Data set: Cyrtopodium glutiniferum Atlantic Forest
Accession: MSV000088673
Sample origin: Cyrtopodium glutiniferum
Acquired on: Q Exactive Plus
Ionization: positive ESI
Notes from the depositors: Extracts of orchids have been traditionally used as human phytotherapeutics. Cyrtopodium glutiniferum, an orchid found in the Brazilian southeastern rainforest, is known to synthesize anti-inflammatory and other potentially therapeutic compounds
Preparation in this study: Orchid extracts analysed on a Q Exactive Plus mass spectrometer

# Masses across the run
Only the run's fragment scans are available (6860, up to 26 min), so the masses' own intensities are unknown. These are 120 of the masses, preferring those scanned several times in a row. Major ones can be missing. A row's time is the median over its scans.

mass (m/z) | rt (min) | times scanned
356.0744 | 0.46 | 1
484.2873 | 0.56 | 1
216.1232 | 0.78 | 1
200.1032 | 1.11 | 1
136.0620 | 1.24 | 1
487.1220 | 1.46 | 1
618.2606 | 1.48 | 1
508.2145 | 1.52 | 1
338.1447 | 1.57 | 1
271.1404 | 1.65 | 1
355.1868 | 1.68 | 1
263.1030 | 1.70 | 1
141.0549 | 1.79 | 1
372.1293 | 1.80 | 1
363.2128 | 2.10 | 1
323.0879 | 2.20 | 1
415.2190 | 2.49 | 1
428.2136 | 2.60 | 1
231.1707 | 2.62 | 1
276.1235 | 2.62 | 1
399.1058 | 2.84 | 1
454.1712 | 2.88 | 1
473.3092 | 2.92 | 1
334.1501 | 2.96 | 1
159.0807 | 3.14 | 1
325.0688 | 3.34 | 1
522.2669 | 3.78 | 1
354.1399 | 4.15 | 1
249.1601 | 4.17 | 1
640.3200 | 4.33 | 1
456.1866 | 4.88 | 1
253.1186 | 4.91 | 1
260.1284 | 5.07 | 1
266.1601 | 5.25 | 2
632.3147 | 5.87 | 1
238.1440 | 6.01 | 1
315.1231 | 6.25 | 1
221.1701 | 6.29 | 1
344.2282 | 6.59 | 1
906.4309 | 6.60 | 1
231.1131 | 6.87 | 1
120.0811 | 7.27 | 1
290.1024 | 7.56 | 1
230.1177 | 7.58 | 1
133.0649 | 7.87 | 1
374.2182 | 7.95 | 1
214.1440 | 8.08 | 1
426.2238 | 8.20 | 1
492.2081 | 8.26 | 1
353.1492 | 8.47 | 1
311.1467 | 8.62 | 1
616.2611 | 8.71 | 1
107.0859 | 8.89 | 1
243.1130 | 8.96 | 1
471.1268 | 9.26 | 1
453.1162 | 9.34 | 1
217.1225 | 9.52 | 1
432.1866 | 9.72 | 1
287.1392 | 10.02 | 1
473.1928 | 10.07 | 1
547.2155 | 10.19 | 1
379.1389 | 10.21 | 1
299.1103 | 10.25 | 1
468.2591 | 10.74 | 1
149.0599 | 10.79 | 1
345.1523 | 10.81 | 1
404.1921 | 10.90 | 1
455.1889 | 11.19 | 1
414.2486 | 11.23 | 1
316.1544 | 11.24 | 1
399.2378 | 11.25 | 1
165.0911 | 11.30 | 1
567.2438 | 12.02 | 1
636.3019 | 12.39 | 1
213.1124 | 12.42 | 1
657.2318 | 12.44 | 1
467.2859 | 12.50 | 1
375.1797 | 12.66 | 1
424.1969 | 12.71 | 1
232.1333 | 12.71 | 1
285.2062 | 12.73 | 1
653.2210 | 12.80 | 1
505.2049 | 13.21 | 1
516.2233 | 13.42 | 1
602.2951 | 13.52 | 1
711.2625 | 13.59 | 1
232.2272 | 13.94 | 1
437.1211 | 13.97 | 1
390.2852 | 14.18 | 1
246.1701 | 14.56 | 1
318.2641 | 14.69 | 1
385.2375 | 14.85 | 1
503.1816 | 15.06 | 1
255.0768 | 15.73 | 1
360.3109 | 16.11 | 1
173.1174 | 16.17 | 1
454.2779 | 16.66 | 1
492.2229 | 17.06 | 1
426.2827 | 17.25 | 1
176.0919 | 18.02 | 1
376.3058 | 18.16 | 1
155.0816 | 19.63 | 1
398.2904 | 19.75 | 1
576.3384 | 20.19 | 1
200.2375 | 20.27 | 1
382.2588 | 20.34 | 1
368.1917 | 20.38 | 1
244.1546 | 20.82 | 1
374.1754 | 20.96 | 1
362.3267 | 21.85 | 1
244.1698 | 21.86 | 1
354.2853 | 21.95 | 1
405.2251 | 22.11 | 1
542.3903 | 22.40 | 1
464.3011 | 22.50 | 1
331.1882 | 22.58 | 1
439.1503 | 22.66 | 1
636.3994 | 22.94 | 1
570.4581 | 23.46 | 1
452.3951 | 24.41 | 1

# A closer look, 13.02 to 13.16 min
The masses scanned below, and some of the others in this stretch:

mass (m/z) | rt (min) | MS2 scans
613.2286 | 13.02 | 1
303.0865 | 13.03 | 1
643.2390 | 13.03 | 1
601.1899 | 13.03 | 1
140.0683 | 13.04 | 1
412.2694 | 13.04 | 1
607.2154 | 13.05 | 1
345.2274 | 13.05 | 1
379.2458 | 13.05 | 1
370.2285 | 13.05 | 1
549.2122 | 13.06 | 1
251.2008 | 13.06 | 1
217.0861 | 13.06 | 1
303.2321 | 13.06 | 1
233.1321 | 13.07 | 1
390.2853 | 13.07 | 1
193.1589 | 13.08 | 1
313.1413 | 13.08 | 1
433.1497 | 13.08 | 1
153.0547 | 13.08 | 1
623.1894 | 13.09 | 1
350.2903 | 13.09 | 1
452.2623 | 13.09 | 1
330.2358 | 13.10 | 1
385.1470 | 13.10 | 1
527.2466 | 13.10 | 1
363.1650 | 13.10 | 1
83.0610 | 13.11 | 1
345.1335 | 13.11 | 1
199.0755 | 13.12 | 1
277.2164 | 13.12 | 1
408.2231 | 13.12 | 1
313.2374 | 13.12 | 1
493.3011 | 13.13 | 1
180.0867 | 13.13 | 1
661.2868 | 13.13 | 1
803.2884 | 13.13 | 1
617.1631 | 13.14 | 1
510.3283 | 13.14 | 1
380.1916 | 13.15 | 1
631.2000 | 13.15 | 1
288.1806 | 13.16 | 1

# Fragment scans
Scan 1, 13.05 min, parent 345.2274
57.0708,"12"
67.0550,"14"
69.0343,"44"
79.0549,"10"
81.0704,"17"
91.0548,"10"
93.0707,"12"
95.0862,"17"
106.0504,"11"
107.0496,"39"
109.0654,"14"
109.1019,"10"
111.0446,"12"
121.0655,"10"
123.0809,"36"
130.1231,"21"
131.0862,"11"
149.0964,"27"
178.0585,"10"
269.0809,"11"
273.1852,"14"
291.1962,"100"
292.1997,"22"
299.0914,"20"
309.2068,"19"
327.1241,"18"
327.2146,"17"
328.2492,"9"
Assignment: C18H33O6+; most likely C18H32O6 as [M+H]+. No structure assigned. This scan alone may not settle the call.
Peak formulas, by exact mass: 57.0708 C4H9+ | 67.0550 C5H7+ | 69.0343 C4H5O+ | 79.0549 C6H7+ | 81.0704 C6H9+ | 91.0548 C7H7+ | 93.0707 C7H9+ | 95.0862 C7H11+ | 107.0496 C7H7O+ | 109.0654 C7H9O+ | 109.1019 C8H13+ | 111.0446 C6H7O2+ | 121.0655 C8H9O+ | 123.0809 C8H11O+ | 131.0862 C10H11+ | 149.0964 C10H13O+ | 273.1852 C18H25O2+ | 291.1962 C18H27O3+ | 309.2068 C18H29O4+

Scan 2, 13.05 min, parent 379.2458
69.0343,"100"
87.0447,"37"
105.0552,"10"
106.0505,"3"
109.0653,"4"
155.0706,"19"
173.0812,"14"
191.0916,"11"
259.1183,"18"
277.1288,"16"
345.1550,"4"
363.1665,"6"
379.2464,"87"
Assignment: Small ions: 155.0706 C8H11O3+, 105.0552 C4H9O3+, 87.0447 C4H7O2+, 69.0343 C4H5O+.

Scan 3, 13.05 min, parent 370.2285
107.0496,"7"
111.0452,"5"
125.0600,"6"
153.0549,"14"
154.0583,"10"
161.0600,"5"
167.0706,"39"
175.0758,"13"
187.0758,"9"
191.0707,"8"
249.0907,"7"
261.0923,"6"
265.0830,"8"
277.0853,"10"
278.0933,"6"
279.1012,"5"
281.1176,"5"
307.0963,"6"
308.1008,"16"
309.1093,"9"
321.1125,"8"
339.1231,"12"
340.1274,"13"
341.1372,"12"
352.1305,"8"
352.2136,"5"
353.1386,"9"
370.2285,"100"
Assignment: Small ions: 153.0549 C8H9O3+, 125.0600 C7H9O2+, 107.0496 C7H7O+.

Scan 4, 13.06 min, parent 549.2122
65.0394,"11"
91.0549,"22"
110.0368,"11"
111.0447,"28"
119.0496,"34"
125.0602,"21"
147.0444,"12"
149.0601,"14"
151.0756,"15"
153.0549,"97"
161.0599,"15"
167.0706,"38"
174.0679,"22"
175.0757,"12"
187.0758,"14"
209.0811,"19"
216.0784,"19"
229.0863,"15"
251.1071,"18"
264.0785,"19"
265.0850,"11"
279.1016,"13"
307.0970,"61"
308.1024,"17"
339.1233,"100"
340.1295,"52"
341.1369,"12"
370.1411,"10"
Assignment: Ion formula probably C31H33O9+.
Peak formulas, by exact mass: 65.0394 C5H5+ | 91.0549 C7H7+ | 110.0368 C6H6O2+• | 111.0447 C6H7O2+ | 119.0496 C8H7O+ | 125.0602 C7H9O2+ | 147.0444 C9H7O2+ | 149.0601 C9H9O2+ | 151.0756 C9H11O2+ | 153.0549 C8H9O3+ | 161.0599 C10H9O2+ | 167.0706 C9H11O3+ | 174.0679 C11H10O2+• | 175.0757 C11H11O2+ | 187.0758 C12H11O2+ | 209.0811 C11H13O4+ | 216.0784 C13H12O3+• | 229.0863 C14H13O3+ | 251.1071 C17H15O2+ | 264.0785 C17H12O3+• | 307.0970 C19H15O4+ | 339.1233 C20H19O5+

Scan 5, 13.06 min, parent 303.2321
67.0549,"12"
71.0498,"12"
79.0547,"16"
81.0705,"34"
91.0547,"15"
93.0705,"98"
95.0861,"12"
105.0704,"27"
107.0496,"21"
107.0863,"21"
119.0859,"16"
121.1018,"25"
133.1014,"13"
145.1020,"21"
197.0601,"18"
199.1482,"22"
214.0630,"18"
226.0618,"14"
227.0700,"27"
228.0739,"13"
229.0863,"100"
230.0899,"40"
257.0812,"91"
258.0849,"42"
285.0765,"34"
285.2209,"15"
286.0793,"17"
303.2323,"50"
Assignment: Composition C20H31O2+; not identified further.
Peak formulas, by exact mass: 67.0549 C5H7+ | 71.0498 C4H7O+ | 79.0547 C6H7+ | 81.0705 C6H9+ | 91.0547 C7H7+ | 93.0705 C7H9+ | 95.0861 C7H11+ | 105.0704 C8H9+ | 107.0496 C7H7O+ | 107.0863 C8H11+ | 119.0859 C9H11+ | 121.1018 C9H13+ | 133.1014 C10H13+ | 145.1020 C11H13+ | 199.1482 C15H19+ | 303.2323 C20H31O2+ (precursor)

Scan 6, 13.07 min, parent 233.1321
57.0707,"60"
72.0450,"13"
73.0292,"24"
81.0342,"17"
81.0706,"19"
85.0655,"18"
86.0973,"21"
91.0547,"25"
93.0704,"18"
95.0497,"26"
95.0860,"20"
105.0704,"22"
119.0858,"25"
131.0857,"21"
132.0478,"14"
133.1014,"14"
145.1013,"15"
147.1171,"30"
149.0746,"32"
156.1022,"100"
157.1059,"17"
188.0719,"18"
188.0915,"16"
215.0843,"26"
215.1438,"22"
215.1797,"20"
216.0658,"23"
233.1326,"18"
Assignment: C10H21N2O2S+; most likely C10H20N2O2S as [M+H]+. No structure assigned.
Peak formulas, by exact mass: 57.0707 C4H9+ | 72.0450 C3H6NO+ | 73.0292 C3H5O2+ | 81.0342 C5H5O+ | 81.0706 C6H9+ | 85.0655 C5H9O+ | 86.0973 C5H12N+ | 91.0547 C7H7+ | 93.0704 C7H9+ | 95.0497 C6H7O+ | 95.0860 C7H11+ | 105.0704 C8H9+ | 119.0858 C9H11+ | 131.0857 C10H11+ | 132.0478 C5H10NOS+ | 133.1014 C10H13+ | 149.0746 C5H13N2OS+ | 156.1022 C8H14NO2+ | 233.1326 C10H21N2O2S+ (precursor)
Chance of each structure for C10H20N2O2S [M+H]+: CCC(C)C(=O)NCCC(=O)NCCS (in silico): 0.10 | something else: 0.90

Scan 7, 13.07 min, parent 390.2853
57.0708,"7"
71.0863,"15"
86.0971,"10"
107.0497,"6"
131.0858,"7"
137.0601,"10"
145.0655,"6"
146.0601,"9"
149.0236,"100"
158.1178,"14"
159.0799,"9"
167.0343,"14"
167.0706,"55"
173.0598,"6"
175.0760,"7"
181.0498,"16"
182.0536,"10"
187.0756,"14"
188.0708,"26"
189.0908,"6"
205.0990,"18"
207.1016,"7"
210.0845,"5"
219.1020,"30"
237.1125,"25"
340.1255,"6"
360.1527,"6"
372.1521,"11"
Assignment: Ion formula probably C20H40NO6+. The call may need more than this one scan.
Peak formulas, by exact mass: 57.0708 C4H9+ | 71.0863 C5H11+ | 107.0497 C7H7O+ | 131.0858 C10H11+ | 137.0601 C8H9O2+ | 145.0655 C10H9O+ | 149.0236 C8H5O3+ | 158.1178 C8H16NO2+ | 167.0343 C8H7O4+ | 167.0706 C9H11O3+ | 173.0598 C11H9O2+ | 175.0760 C11H11O2+ | 181.0498 C9H9O4+ | 187.0756 C12H11O2+ | 207.1016 C12H15O3+

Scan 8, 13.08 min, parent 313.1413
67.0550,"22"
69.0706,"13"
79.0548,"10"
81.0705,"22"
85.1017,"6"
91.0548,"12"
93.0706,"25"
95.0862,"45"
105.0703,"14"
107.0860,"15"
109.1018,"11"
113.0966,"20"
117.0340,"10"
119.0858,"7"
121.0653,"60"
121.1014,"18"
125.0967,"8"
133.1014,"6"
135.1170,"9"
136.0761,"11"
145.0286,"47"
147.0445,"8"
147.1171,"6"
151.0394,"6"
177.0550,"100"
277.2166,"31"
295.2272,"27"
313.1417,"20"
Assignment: Ranked ion formulas (unconfirmed): C12H26O7P+, score 0.30. Small ions: 147.1171 C11H15+, 136.0761 C8H10NO+, 135.1170 C10H15+, 133.1014 C10H13+, 125.0967 C8H13O+, 121.1014 C9H13+, 121.0653 C8H9O+, 119.0858 C9H11+, 113.0966 C7H13O+, 109.1018 C8H13+, 107.0860 C8H11+, 105.0703 C8H9+, 95.0862 C7H11+, 93.0706 C7H9+, 91.0548 C7H7+, 85.1017 C6H13+, 81.0705 C6H9+, 79.0548 C6H7+, 69.0706 C5H9+, 67.0550 C5H7+.

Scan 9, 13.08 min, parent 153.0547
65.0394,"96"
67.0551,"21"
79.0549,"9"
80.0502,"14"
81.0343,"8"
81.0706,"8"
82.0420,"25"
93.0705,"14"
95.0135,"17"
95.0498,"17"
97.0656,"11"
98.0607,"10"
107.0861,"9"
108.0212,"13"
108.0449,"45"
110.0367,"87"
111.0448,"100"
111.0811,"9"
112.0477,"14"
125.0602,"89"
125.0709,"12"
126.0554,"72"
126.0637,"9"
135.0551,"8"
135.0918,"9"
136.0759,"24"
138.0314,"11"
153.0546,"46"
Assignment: C8H9O3+; most likely C8H8O3 as [M+H]+. No structure assigned.
Peak formulas, by exact mass: 65.0394 C5H5+ | 67.0551 C5H7+ | 79.0549 C6H7+ | 81.0343 C5H5O+ | 81.0706 C6H9+ | 95.0135 C5H3O2+ | 95.0498 C6H7O+ | 97.0656 C6H9O+ | 108.0212 C6H4O2+• | 110.0367 C6H6O2+• | 111.0448 C6H7O2+ | 125.0602 C7H9O2+ | 138.0314 C7H6O3+• | 153.0546 C8H9O3+ (precursor)

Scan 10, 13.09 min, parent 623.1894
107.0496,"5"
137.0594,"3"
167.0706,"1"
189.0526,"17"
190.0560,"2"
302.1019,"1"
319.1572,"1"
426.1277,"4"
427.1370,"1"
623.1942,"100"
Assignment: C31H36KO11+; most likely C31H36O11 as [M+K]+. No structure assigned. Another ion of the same compound would help confirm this.
Peak formulas, by exact mass: 107.0496 C7H7O+ | 137.0594 C8H9O2+ | 167.0706 C9H11O3+ | 189.0526 C6H14KO4+ | 427.1370 C18H28KO9+ | 623.1942 C31H36KO11+ (precursor)

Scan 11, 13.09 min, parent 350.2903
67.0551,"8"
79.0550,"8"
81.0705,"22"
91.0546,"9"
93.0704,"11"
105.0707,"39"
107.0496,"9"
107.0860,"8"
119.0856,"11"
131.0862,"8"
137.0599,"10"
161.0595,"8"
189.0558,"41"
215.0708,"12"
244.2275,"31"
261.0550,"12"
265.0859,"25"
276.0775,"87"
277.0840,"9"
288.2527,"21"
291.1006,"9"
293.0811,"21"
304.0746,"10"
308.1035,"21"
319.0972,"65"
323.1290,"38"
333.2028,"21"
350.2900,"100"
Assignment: Composition C18H40NO5+; not identified further. This scan alone may not settle the call.

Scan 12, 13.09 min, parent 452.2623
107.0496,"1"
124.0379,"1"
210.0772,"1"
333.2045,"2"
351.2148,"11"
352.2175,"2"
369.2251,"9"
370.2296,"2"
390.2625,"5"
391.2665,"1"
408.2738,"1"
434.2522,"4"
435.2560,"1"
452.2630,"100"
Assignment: C22H39NNaO7+; most likely C22H39NO7 as [M+Na]+. No structure assigned.
Peak formulas, by exact mass: 107.0496 C7H7O+ | 124.0379 C4H7NNaO2+ | 210.0772 C10H12NO4+ | 333.2045 C18H30NaO4+ | 351.2148 C18H32NaO5+ | 390.2625 C21H37NNaO4+ | 408.2738 C21H39NNaO5+ | 434.2522 C22H37NNaO6+ | 452.2630 C22H39NNaO7+ (precursor)

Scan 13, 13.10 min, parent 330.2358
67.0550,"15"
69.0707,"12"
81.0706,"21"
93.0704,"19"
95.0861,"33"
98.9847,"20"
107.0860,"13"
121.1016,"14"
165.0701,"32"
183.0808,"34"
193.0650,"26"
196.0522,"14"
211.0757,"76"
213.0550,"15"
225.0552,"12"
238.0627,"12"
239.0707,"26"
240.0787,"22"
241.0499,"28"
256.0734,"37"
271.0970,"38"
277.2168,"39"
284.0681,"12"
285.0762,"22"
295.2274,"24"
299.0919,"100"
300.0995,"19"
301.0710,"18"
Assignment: Small ions: 121.1016 C9H13+, 107.0860 C8H11+, 95.0861 C7H11+, 93.0704 C7H9+, 81.0706 C6H9+, 69.0707 C5H9+, 67.0550 C5H7+.

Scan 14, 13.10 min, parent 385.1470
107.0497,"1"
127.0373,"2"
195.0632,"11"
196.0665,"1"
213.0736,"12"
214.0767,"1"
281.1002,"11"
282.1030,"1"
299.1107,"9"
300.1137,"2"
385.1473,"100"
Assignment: Likely CC(O)CC(=O)OC(C)CC(=O)OC(C)CC(=O)OC(C)CC(=O)O (C16H26O9, [M+Na]+). Likely class: Carboxylic acids and derivatives.
Peak formulas, by exact mass: 107.0497 C7H7O+ | 127.0373 C4H8NaO3+ | 195.0632 C8H12NaO4+ | 213.0736 C8H14NaO5+ | 281.1002 C12H18NaO6+ | 299.1107 C12H20NaO7+ | 385.1473 C16H26NaO9+ (precursor)
Chance of each structure for C16H26O9 [M+Na]+: CC(O)CC(=O)OC(C)CC(=O)OC(C)CC(=O)OC(C)CC(=O)O: 0.78 | something else: 0.22

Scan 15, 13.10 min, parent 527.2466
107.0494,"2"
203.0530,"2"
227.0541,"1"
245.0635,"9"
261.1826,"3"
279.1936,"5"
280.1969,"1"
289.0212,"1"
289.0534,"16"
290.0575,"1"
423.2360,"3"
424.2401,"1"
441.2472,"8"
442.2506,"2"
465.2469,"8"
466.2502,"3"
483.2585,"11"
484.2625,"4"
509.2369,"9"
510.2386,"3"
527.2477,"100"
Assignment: C24H40NaO11+; most likely C24H40O11 as [M+Na]+. No structure assigned.
Peak formulas, by exact mass: 107.0494 C7H7O+ | 203.0530 C6H12NaO6+ | 227.0541 C8H12NaO6+ | 245.0635 C8H14NaO7+ | 261.1826 C15H26NaO2+ | 279.1936 C15H28NaO3+ | 289.0212 C10H9O10+ | 289.0534 C9H14NaO9+ | 423.2360 C21H36NaO7+ | 441.2472 C21H38NaO8+ | 465.2469 C23H38NaO8+ | 483.2585 C23H40NaO9+ | 509.2369 C24H38NaO10+ | 527.2477 C24H40NaO11+ (precursor)

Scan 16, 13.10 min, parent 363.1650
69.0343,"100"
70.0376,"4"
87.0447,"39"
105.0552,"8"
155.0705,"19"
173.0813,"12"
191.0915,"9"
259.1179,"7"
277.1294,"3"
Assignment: Comes out with scan 14, and together they fit one molecule, C16H26O9, as [M+Na]+ there and [M+H]+ here. Likely CC(O)CC(=O)OC(C)CC(=O)OC(C)CC(=O)OC(C)CC(=O)O (C16H26O9, [M+H]+). Likely class: Carboxylic acids and derivatives.
Peak formulas, by exact mass: 69.0343 C4H5O+ | 87.0447 C4H7O2+ | 105.0552 C4H9O3+ | 155.0705 C8H11O3+ | 173.0813 C8H13O4+ | 191.0915 C8H15O5+ | 259.1179 C12H19O6+
Chance of each structure for C16H26O9 [M+H]+: CC(O)CC(=O)OC(C)CC(=O)OC(C)CC(=O)OC(C)CC(=O)O: 0.72 | something else: 0.28

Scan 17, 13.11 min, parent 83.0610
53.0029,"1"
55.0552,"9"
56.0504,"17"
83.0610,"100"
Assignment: C4H7N2+; most likely C4H6N2 as [M+H]+. No structure assigned.
Peak formulas, by exact mass: 56.0504 C3H6N+ | 83.0610 C4H7N2+ (precursor)
Chance of each structure for C4H6N2 [M+H]+: Fomepizole, Cc1cn[nH]c1: 0.12 | 4-methylimidazole, Cc1cnc[nH]1: 0.06 | 1-Methylimidazole, Cn1ccnc1: 0.05 | 2-Methylimidazole, Cc1ncc[nH]1: 0.04 | something else: 0.73

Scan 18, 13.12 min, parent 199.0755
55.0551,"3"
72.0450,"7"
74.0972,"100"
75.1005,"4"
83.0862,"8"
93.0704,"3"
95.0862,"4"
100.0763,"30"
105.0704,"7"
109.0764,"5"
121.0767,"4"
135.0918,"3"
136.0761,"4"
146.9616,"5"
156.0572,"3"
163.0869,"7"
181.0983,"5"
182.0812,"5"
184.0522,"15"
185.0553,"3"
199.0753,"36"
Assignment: Composition C13H11O2+; not identified further. Another ion of the same compound would help confirm this. Much of the strong signal is not assigned to this ion.

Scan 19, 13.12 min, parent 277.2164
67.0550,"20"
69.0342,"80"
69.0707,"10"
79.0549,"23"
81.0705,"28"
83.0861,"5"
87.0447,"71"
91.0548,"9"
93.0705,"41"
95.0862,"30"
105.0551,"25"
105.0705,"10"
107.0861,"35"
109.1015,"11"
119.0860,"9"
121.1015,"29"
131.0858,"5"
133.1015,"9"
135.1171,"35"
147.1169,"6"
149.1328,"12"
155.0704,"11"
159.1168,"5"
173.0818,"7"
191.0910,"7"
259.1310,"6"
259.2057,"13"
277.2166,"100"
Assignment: Composition C18H29O2+; not identified further.
Peak formulas, by exact mass: 67.0550 C5H7+ | 69.0342 C4H5O+ | 69.0707 C5H9+ | 79.0549 C6H7+ | 81.0705 C6H9+ | 83.0861 C6H11+ | 87.0447 C4H7O2+ | 91.0548 C7H7+ | 93.0705 C7H9+ | 95.0862 C7H11+ | 105.0705 C8H9+ | 107.0861 C8H11+ | 109.1015 C8H13+ | 119.0860 C9H11+ | 121.1015 C9H13+ | 131.0858 C10H11+ | 133.1015 C10H13+ | 135.1171 C10H15+ | 147.1169 C11H15+ | 149.1328 C11H17+ | 159.1168 C12H15+ | 277.2166 C18H29O2+ (precursor)

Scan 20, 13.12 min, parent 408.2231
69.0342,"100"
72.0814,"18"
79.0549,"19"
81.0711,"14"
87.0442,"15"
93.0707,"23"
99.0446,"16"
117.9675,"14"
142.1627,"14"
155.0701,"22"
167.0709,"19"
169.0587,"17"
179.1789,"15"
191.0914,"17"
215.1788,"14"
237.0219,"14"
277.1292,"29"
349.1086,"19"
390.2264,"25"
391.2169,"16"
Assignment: C18H34NO9+; most likely C18H30O9 as [M+NH4]+. No structure assigned. This scan alone may not settle the call.
Peak formulas, by exact mass: 69.0342 C4H5O+ | 79.0549 C6H7+ | 81.0711 C6H9+ | 87.0442 C4H7O2+ | 93.0707 C7H9+ | 99.0446 C5H7O2+ | 155.0701 C8H11O3+ | 167.0709 C9H11O3+ | 191.0914 C8H15O5+ | 277.1292 C12H21O7+
Chance of each structure for C18H30O9 [M+NH4]+: CCOC(=O)CC(C)OC(=O)CC(C)OC(=O)CC(C)OC(=O)CC(C)O (in silico): 0.19 | something else: 0.81

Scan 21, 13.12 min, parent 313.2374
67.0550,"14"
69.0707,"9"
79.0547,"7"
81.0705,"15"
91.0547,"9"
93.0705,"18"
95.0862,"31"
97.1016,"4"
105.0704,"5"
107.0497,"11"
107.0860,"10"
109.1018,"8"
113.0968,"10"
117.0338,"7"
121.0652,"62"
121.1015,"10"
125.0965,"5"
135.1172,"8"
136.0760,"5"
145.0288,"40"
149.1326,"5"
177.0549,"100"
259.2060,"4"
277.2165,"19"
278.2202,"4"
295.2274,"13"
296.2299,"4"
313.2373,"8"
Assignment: Composition C18H33O4+; not identified further.
Peak formulas, by exact mass: 67.0550 C5H7+ | 69.0707 C5H9+ | 79.0547 C6H7+ | 81.0705 C6H9+ | 91.0547 C7H7+ | 93.0705 C7H9+ | 95.0862 C7H11+ | 97.1016 C7H13+ | 105.0704 C8H9+ | 107.0497 C7H7O+ | 107.0860 C8H11+ | 109.1018 C8H13+ | 113.0968 C7H13O+ | 117.0338 C8H5O+ | 121.0652 C8H9O+ | 121.1015 C9H13+ | 125.0965 C8H13O+ | 135.1172 C10H15+ | 149.1326 C11H17+ | 277.2165 C18H29O2+ | 295.2274 C18H31O3+ | 313.2373 C18H33O4+ (precursor)

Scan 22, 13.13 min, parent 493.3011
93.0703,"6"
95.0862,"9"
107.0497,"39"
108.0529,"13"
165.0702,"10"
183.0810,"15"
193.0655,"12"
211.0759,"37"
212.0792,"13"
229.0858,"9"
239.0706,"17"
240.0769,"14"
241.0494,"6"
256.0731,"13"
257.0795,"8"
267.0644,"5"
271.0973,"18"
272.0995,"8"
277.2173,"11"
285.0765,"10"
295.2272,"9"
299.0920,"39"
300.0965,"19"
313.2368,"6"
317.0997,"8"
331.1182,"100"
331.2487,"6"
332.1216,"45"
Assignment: Small ions: 107.0497 C7H7O+, 95.0862 C7H11+, 93.0703 C7H9+.

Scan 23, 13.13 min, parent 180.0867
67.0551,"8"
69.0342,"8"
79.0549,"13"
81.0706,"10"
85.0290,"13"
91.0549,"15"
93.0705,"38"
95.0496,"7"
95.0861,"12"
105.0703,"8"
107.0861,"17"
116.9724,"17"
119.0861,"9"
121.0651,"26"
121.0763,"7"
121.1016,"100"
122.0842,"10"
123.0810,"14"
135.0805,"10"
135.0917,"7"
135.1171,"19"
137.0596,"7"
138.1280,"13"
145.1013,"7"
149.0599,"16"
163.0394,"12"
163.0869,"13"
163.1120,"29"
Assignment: Composition C6H14NO5+; not identified further. Another ion of the same compound would help confirm this. Much of the strong signal is not assigned to this ion.

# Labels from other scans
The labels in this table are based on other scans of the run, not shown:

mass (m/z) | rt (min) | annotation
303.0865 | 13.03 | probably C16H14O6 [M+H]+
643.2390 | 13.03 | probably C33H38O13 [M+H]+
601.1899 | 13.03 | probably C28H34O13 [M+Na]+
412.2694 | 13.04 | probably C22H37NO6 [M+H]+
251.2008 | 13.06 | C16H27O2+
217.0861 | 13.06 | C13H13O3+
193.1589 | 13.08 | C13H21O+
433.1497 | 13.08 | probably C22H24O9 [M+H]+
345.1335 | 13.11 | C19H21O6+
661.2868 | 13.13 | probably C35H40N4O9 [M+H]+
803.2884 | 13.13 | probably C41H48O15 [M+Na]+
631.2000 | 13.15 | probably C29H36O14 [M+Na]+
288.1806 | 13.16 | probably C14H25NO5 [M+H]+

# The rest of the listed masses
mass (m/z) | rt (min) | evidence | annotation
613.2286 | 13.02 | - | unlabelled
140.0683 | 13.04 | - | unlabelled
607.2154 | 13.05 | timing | probably [M+Na]+ of the molecule that gives 623.1894 (C31H36O11)
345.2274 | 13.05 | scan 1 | probably C18H32O6 [M+H]+
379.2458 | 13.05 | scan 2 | unlabelled
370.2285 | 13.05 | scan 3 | unlabelled
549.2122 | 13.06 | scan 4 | tentatively C31H33O9+
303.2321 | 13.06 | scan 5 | C20H31O2+
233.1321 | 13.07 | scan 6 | probably C10H20N2O2S [M+H]+
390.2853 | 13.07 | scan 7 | tentatively C20H40NO6+
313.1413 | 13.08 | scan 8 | unlabelled
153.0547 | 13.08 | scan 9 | probably C8H8O3 [M+H]+
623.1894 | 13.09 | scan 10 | probably C31H36O11 [M+K]+
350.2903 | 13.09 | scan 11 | probably C18H40NO5+
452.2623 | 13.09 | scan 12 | probably C22H39NO7 [M+Na]+
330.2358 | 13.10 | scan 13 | unlabelled
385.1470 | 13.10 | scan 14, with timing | probably [M+Na]+ of the molecule that gives 363.1650 (C16H26O9)
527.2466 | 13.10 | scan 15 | probably C24H40O11 [M+Na]+
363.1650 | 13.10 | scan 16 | likely CC(O)CC(=O)OC(C)CC(=O)OC(C)CC(=O)OC(C)CC(=O)O, C16H26O9 [M+H]+
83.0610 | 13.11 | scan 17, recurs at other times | probably C4H6N2 [M+H]+ (perhaps background, or a peak's tail)
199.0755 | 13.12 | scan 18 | probably C13H11O2+ (the spectrum may be mixed)
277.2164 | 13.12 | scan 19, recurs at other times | C18H29O2+ (perhaps background, or a peak's tail)
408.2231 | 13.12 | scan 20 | probably C18H30O9 [M+NH4]+
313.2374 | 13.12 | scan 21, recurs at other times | C18H33O4+ (perhaps background, or a peak's tail)
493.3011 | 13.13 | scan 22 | unlabelled
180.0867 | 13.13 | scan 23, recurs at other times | probably C6H14NO5+ (the spectrum may be mixed) (perhaps background, or a peak's tail)
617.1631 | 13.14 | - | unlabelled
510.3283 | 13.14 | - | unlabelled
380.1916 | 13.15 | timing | probably [M+NH4]+ of the molecule that gives 363.1650 (C16H26O9)

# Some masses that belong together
- At 13.09 min, 2 masses probably come from one molecule, C31H36O11: 623.1894 [M+K]+ and 607.2154 [M+Na]+.
- At 13.10 min, 3 masses probably come from one molecule, likely CC(O)CC(=O)OC(C)CC(=O)OC(C)CC(=O)OC(C)CC(=O)O (C16H26O9): 363.1650 [M+H]+, 385.1470 [M+Na]+ and 380.1916 [M+NH4]+.